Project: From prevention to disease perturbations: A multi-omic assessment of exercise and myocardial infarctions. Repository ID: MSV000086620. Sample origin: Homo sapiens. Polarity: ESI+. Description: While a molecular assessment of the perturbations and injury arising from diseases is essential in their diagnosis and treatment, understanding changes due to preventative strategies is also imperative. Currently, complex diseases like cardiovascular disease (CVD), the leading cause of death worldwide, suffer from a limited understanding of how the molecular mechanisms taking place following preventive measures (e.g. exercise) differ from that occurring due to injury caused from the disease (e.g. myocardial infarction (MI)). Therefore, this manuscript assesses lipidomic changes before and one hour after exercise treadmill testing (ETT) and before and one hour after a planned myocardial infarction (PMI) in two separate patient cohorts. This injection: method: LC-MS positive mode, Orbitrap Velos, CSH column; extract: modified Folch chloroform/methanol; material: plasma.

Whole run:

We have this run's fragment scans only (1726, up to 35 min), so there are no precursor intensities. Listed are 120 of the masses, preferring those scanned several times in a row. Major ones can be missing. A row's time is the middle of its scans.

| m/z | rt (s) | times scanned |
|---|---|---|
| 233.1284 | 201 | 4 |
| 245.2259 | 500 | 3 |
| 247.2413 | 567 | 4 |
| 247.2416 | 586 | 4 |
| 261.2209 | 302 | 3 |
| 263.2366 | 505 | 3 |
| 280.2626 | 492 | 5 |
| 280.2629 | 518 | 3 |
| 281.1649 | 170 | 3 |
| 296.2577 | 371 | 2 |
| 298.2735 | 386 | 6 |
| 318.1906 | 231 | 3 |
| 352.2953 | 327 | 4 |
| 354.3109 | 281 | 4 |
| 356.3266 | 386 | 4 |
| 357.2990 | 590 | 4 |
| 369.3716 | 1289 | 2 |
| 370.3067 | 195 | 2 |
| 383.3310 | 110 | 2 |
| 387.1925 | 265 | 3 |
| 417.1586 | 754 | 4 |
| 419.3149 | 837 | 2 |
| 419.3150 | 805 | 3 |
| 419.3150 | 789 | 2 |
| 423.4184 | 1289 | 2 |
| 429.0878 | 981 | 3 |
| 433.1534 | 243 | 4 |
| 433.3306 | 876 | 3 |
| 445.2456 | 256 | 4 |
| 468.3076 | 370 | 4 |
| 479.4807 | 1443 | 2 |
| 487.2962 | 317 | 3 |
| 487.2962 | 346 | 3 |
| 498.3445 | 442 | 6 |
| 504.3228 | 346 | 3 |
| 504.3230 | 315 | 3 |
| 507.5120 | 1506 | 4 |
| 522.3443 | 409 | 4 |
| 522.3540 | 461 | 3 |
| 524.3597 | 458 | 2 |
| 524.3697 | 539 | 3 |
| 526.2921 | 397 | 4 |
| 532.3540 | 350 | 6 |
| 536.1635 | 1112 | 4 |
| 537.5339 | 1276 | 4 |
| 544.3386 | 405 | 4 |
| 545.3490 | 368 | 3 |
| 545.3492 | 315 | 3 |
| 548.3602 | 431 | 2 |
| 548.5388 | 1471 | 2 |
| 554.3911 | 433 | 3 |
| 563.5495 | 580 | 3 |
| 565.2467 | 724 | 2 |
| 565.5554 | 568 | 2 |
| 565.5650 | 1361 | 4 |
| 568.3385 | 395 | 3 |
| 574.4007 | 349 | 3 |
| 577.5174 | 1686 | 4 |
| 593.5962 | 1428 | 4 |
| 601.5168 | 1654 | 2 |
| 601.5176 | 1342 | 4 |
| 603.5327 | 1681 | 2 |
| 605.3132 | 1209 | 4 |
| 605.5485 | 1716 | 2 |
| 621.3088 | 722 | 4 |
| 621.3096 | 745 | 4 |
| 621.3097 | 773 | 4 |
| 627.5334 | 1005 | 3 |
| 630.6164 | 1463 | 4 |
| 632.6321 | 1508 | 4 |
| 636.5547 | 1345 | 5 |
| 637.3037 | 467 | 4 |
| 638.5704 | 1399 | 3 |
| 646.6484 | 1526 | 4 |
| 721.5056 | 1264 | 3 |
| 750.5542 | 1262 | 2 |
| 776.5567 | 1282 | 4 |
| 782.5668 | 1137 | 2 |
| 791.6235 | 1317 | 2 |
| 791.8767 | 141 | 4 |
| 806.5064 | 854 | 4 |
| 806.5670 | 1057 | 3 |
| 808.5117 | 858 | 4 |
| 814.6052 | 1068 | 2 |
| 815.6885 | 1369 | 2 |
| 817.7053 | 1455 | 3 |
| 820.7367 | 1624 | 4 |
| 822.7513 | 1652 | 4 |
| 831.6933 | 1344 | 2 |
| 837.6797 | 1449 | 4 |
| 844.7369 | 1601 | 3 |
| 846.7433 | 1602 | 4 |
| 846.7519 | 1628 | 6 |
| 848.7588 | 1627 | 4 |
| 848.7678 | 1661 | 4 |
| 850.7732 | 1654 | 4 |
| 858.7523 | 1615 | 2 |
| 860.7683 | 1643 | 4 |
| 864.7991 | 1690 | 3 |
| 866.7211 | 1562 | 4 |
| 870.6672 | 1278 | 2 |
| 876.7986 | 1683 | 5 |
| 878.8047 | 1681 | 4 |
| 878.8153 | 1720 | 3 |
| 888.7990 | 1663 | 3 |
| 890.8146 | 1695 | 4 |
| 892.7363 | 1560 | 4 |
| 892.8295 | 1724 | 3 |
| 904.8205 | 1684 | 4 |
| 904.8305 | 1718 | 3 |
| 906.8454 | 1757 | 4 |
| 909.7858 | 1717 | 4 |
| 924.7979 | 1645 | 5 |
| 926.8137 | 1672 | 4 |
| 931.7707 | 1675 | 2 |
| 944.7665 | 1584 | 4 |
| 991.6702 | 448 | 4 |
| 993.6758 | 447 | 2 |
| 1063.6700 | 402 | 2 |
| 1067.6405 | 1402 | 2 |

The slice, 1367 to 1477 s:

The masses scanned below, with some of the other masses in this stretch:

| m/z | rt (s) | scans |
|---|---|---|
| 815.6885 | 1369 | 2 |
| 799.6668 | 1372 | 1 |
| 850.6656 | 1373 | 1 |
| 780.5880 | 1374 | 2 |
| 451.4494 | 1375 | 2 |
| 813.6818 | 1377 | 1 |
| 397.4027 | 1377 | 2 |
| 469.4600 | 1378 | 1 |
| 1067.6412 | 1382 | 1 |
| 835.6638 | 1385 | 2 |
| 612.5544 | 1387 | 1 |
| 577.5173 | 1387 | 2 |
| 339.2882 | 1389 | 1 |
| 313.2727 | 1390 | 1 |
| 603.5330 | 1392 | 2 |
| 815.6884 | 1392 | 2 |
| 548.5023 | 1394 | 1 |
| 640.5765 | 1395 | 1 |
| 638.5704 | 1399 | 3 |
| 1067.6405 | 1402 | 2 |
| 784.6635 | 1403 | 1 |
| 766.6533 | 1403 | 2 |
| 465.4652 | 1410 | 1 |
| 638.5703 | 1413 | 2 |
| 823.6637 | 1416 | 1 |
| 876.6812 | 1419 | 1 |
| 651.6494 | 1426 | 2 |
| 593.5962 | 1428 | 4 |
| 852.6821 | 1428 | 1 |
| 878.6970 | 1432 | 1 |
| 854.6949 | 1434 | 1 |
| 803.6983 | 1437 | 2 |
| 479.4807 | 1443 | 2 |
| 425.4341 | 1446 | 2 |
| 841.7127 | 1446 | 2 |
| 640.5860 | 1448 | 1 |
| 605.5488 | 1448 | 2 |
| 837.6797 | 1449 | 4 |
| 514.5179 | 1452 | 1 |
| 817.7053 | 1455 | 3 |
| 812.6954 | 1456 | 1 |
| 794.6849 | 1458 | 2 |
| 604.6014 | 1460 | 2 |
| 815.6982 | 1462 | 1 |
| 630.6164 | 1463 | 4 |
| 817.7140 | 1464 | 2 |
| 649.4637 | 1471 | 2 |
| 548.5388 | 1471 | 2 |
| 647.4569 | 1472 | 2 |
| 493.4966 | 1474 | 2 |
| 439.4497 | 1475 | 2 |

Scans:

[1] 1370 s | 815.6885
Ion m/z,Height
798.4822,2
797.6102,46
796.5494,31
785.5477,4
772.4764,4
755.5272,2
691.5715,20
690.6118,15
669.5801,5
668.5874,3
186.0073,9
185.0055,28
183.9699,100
Tentative composition C47H94N2O6P+. The selected precursor is its M+2 isotope peak.

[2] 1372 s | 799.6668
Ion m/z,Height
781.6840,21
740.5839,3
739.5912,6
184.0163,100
C46H92N2O6P+; most likely C46H91N2O6P as [M+H]+. No structure assigned. A better scan would help confirm this. Confidence 0.78.

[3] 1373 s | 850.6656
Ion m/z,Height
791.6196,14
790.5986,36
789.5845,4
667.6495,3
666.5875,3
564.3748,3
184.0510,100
Likely the lipid PC O-42:5 (C50H92NO7P, [M+H]+). A better scan would help confirm this. Confidence 0.75.

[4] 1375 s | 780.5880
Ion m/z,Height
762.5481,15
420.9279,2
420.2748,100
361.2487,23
Tentative composition C45H83NO7P+.

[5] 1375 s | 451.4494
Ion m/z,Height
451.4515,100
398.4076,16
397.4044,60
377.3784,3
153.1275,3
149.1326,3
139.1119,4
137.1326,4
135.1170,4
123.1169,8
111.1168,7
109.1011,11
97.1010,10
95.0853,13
By mass alone: 123.1169 C9H15+, 111.1168 C8H15+, 109.1011 C8H13+, 97.1010 C7H13+, 95.0853 C7H11+. Candidate ion formulas, none certain: C30H59O2+, score 0.84. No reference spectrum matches.

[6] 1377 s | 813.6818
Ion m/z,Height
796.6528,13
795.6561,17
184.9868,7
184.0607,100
Tentative composition C47H94N2O6P+. A better scan would help confirm this.

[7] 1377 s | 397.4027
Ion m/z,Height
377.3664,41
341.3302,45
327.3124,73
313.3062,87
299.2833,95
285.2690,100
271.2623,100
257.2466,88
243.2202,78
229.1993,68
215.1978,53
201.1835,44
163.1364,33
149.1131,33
Tentative composition C26H53O2+. Some main peaks are unassigned, so the spectrum may be mixed.

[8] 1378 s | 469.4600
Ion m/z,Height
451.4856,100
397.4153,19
Ion formula C30H61O3+; adduct and structure open. A better scan would help confirm this. Some main peaks are unassigned, so the spectrum may be mixed.

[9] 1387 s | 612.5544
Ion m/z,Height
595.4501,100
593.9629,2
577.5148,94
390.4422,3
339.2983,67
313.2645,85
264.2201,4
Tentative composition C37H74NO5+.

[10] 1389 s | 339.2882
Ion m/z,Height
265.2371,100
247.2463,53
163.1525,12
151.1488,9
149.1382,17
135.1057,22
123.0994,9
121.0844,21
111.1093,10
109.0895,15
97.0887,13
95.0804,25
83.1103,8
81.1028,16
Tentative composition C21H39O3+. A better scan would help confirm this. Some main peaks are unassigned, so the spectrum may be mixed.

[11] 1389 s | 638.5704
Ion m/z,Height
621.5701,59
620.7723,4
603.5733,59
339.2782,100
Ion formula C39H76NO5+; adduct and structure open. Confidence 0.98. Likely class: Glycerolipids. A better scan would help confirm this.

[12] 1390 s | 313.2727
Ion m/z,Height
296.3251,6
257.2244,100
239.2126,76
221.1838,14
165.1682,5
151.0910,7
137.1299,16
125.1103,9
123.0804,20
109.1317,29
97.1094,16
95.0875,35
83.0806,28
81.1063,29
Tentative composition C19H37O3+. A better scan would help confirm this. Some main peaks are unassigned, so the spectrum may be mixed.

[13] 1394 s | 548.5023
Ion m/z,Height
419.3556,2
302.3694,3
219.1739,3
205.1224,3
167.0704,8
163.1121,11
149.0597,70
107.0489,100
[M+NH4]+ of C35H62O3; probably Irganox 1076, CCCCCCCCCCCCCCCCCCOC(=O)CCc1cc(C(C)(C)C)c(O)c(C(C)(C)C)c1 or a near isomer. Confidence 0.81. Likely class: Fatty Acyls.

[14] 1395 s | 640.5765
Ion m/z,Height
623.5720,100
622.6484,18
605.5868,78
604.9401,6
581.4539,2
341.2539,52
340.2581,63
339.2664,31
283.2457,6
Tentative composition C39H76NO5+. The selected precursor is its M+2 isotope peak.

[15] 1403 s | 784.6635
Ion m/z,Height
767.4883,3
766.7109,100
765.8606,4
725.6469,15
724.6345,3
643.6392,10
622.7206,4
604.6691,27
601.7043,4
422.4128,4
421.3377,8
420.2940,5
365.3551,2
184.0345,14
Ion formula C46H90NO8+; adduct and structure open. A better scan would help confirm this. Some main peaks are unassigned, so the spectrum may be mixed.

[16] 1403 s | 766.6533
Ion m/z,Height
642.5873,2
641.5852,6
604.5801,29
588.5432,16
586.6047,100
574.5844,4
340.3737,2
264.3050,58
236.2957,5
C46H88NO7+; most likely C46H89NO8 as [M+H-H2O]+. No structure assigned. A better scan would help confirm this. Confidence 0.92.

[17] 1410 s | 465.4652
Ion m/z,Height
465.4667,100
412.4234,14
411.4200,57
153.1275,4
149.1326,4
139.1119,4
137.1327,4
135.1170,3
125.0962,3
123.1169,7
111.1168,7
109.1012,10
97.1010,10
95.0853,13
By mass alone: 123.1169 C9H15+, 111.1168 C8H15+, 109.1012 C8H13+, 97.1010 C7H13+, 95.0853 C7H11+. Candidate ion formulas, none certain: C31H61O2+, score 0.87. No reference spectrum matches.

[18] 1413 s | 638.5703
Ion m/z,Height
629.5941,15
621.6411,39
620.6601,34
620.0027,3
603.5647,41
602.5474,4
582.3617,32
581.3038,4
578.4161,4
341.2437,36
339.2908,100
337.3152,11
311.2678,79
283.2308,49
C39H76NO5+; most likely C39H72O5 as [M+NH4]+. No structure assigned. Some main peaks are unassigned, so the spectrum may be mixed.

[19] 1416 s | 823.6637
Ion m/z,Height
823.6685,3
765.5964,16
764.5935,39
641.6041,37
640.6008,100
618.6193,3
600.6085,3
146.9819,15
Neutral losses: C3H9N to 764.5935. C46H93N2NaO6P+; most likely C46H93N2O6P as [M+Na]+. No structure assigned. Confidence 0.89. Likely class: Sphingolipids.

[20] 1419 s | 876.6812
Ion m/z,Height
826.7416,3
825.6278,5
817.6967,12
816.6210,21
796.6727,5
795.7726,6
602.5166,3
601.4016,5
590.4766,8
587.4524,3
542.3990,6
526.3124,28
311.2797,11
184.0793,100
Tentative composition C52H95NO7P+. A better scan would help confirm this.

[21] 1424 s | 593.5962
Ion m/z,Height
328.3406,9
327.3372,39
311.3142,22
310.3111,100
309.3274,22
[M+H]+ of C38H76N2O2; probably CCCCCCCCCCCCCCCCCC(=O)NCCNC(=O)CCCCCCCCCCCCCCCCC or a near isomer. Confidence 0.75.

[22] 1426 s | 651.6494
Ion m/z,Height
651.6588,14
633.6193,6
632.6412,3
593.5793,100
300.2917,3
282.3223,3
Reads as inorganic or metal-containing ion. Confidence 0.80.

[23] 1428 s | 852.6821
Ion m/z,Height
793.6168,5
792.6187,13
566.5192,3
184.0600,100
Tentative composition C50H95NO7P+. A better scan would help confirm this. Confidence 0.71.

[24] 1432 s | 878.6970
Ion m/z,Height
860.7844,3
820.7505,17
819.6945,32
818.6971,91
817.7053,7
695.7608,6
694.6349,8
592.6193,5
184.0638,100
Tentative composition C52H97NO7P+. A better scan would help confirm this.

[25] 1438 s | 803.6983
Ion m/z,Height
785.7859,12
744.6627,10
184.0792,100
Tentative composition C46H96N2O6P+. A better scan would help confirm this.

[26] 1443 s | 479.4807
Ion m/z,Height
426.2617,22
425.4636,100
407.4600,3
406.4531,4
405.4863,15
Tentative composition C32H63O2+. This ion alone may not settle the call. Some main peaks are unassigned, so the spectrum may be mixed.

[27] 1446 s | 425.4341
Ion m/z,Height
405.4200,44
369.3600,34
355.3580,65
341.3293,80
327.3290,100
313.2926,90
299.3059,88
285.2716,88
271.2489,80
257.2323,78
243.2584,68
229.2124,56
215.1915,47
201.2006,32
Tentative composition C28H57O2+. Some main peaks are unassigned, so the spectrum may be mixed.

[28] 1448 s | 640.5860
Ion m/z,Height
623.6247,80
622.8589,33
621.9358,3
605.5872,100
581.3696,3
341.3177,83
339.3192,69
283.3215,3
Ion formula C39H78NO5+; adduct and structure open. A better scan would help confirm this. Some main peaks are unassigned, so the spectrum may be mixed.

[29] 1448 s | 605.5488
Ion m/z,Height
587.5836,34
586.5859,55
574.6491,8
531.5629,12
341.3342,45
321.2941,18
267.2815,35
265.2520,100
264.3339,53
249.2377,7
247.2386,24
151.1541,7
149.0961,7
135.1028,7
Tentative composition C39H73O4+.

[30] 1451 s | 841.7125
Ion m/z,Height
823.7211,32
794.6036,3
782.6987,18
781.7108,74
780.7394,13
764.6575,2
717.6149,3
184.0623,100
Tentative composition C49H98N2O6P+. A better scan would help confirm this.

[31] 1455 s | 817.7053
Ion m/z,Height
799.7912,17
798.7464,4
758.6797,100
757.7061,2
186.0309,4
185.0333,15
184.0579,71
Tentative composition C47H96N2O6P+. The selected precursor is its M+2 isotope peak.

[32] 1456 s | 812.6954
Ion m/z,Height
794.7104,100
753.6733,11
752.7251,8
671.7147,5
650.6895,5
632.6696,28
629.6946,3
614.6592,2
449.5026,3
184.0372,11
Tentative composition C48H94NO8+. A better scan would help confirm this. Some main peaks are unassigned, so the spectrum may be mixed.

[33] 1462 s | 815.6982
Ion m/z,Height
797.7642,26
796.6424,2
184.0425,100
Tentative composition C47H96N2O6P+.

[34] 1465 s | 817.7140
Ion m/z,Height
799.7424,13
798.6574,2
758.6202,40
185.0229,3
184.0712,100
Tentative composition C47H98N2O6P+.

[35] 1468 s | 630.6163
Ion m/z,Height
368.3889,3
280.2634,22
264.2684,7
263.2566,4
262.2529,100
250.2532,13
Ion formula C42H80NO2+; adduct and structure open. Confidence 1.00.

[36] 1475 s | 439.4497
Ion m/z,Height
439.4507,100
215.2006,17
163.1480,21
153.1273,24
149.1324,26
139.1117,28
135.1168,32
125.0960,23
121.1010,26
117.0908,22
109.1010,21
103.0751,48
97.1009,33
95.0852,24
Ion formula C29H59O2+; adduct and structure open. Confidence 0.95.

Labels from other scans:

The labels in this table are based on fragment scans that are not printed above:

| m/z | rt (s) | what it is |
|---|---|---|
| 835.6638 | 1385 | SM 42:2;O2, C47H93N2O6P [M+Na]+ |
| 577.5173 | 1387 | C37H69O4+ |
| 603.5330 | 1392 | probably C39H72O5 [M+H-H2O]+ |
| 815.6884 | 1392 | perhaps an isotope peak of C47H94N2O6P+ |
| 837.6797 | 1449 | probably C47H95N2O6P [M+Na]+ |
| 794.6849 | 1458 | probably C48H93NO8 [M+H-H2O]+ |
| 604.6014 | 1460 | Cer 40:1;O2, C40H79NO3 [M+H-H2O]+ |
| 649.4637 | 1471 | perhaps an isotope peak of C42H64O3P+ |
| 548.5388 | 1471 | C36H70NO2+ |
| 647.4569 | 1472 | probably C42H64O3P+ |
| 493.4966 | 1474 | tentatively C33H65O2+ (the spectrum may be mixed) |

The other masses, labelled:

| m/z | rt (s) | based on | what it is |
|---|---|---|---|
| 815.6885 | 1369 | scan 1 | perhaps an isotope peak of C47H94N2O6P+ |
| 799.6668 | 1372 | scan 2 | probably C46H91N2O6P [M+H]+ |
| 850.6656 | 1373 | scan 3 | likely PC O-42:5, C50H92NO7P [M+H]+ |
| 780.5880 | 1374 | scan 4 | tentatively C45H83NO7P+ |
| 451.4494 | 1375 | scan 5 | not assigned |
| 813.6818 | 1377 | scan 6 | tentatively C47H94N2O6P+ |
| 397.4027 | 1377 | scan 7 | tentatively C26H53O2+ (the spectrum may be mixed) |
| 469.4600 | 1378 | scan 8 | probably C30H61O3+ (the spectrum may be mixed) |
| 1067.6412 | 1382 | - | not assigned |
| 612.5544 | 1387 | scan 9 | tentatively C37H74NO5+ |
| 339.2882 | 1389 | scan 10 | tentatively C21H39O3+ (the spectrum may be mixed) |
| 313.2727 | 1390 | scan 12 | tentatively C19H37O3+ (the spectrum may be mixed) |
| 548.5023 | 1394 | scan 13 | likely Irganox 1076 or an isomer, C35H62O3 [M+NH4]+, usually a lab contaminant |
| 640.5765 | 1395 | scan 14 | perhaps an isotope peak of C39H76NO5+ |
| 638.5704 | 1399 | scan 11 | probably C39H76NO5+ |
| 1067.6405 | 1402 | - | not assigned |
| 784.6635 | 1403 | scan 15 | probably C46H90NO8+ (the spectrum may be mixed) |
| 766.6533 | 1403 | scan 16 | probably C46H89NO8 [M+H-H2O]+ |
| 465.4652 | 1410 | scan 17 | not assigned |
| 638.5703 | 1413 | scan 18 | probably C39H72O5 [M+NH4]+ (the spectrum may be mixed) |
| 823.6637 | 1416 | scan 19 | probably C46H93N2O6P [M+Na]+ |
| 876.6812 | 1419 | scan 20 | tentatively C52H95NO7P+ |
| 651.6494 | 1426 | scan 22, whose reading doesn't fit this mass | not assigned |
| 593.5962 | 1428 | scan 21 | likely CCCCCCCCCCCCCCCCCC(=O)NCCNC(=O)CCCCCCCCCCCCCCCCC or an isomer, C38H76N2O2 [M+H]+, usually a lab contaminant |
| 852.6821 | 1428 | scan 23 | tentatively C50H95NO7P+ |
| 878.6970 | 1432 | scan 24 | tentatively C52H97NO7P+ |
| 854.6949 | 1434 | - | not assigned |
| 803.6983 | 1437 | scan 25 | tentatively C46H96N2O6P+ |
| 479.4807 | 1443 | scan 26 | tentatively C32H63O2+ (the spectrum may be mixed) |
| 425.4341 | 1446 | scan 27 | tentatively C28H57O2+ (the spectrum may be mixed) |
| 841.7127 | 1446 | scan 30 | tentatively C49H98N2O6P+ |
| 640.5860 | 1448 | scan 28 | probably C39H78NO5+ (the spectrum may be mixed) |
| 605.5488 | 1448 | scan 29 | tentatively C39H73O4+ |
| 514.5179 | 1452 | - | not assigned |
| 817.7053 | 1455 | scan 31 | perhaps an isotope peak of C47H96N2O6P+ |
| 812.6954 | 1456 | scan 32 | tentatively C48H94NO8+ (the spectrum may be mixed) |
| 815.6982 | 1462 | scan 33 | tentatively C47H96N2O6P+ |
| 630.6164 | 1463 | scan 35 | C42H80NO2+ |
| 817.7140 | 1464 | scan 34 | tentatively C47H98N2O6P+ |
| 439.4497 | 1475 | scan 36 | C29H59O2+ |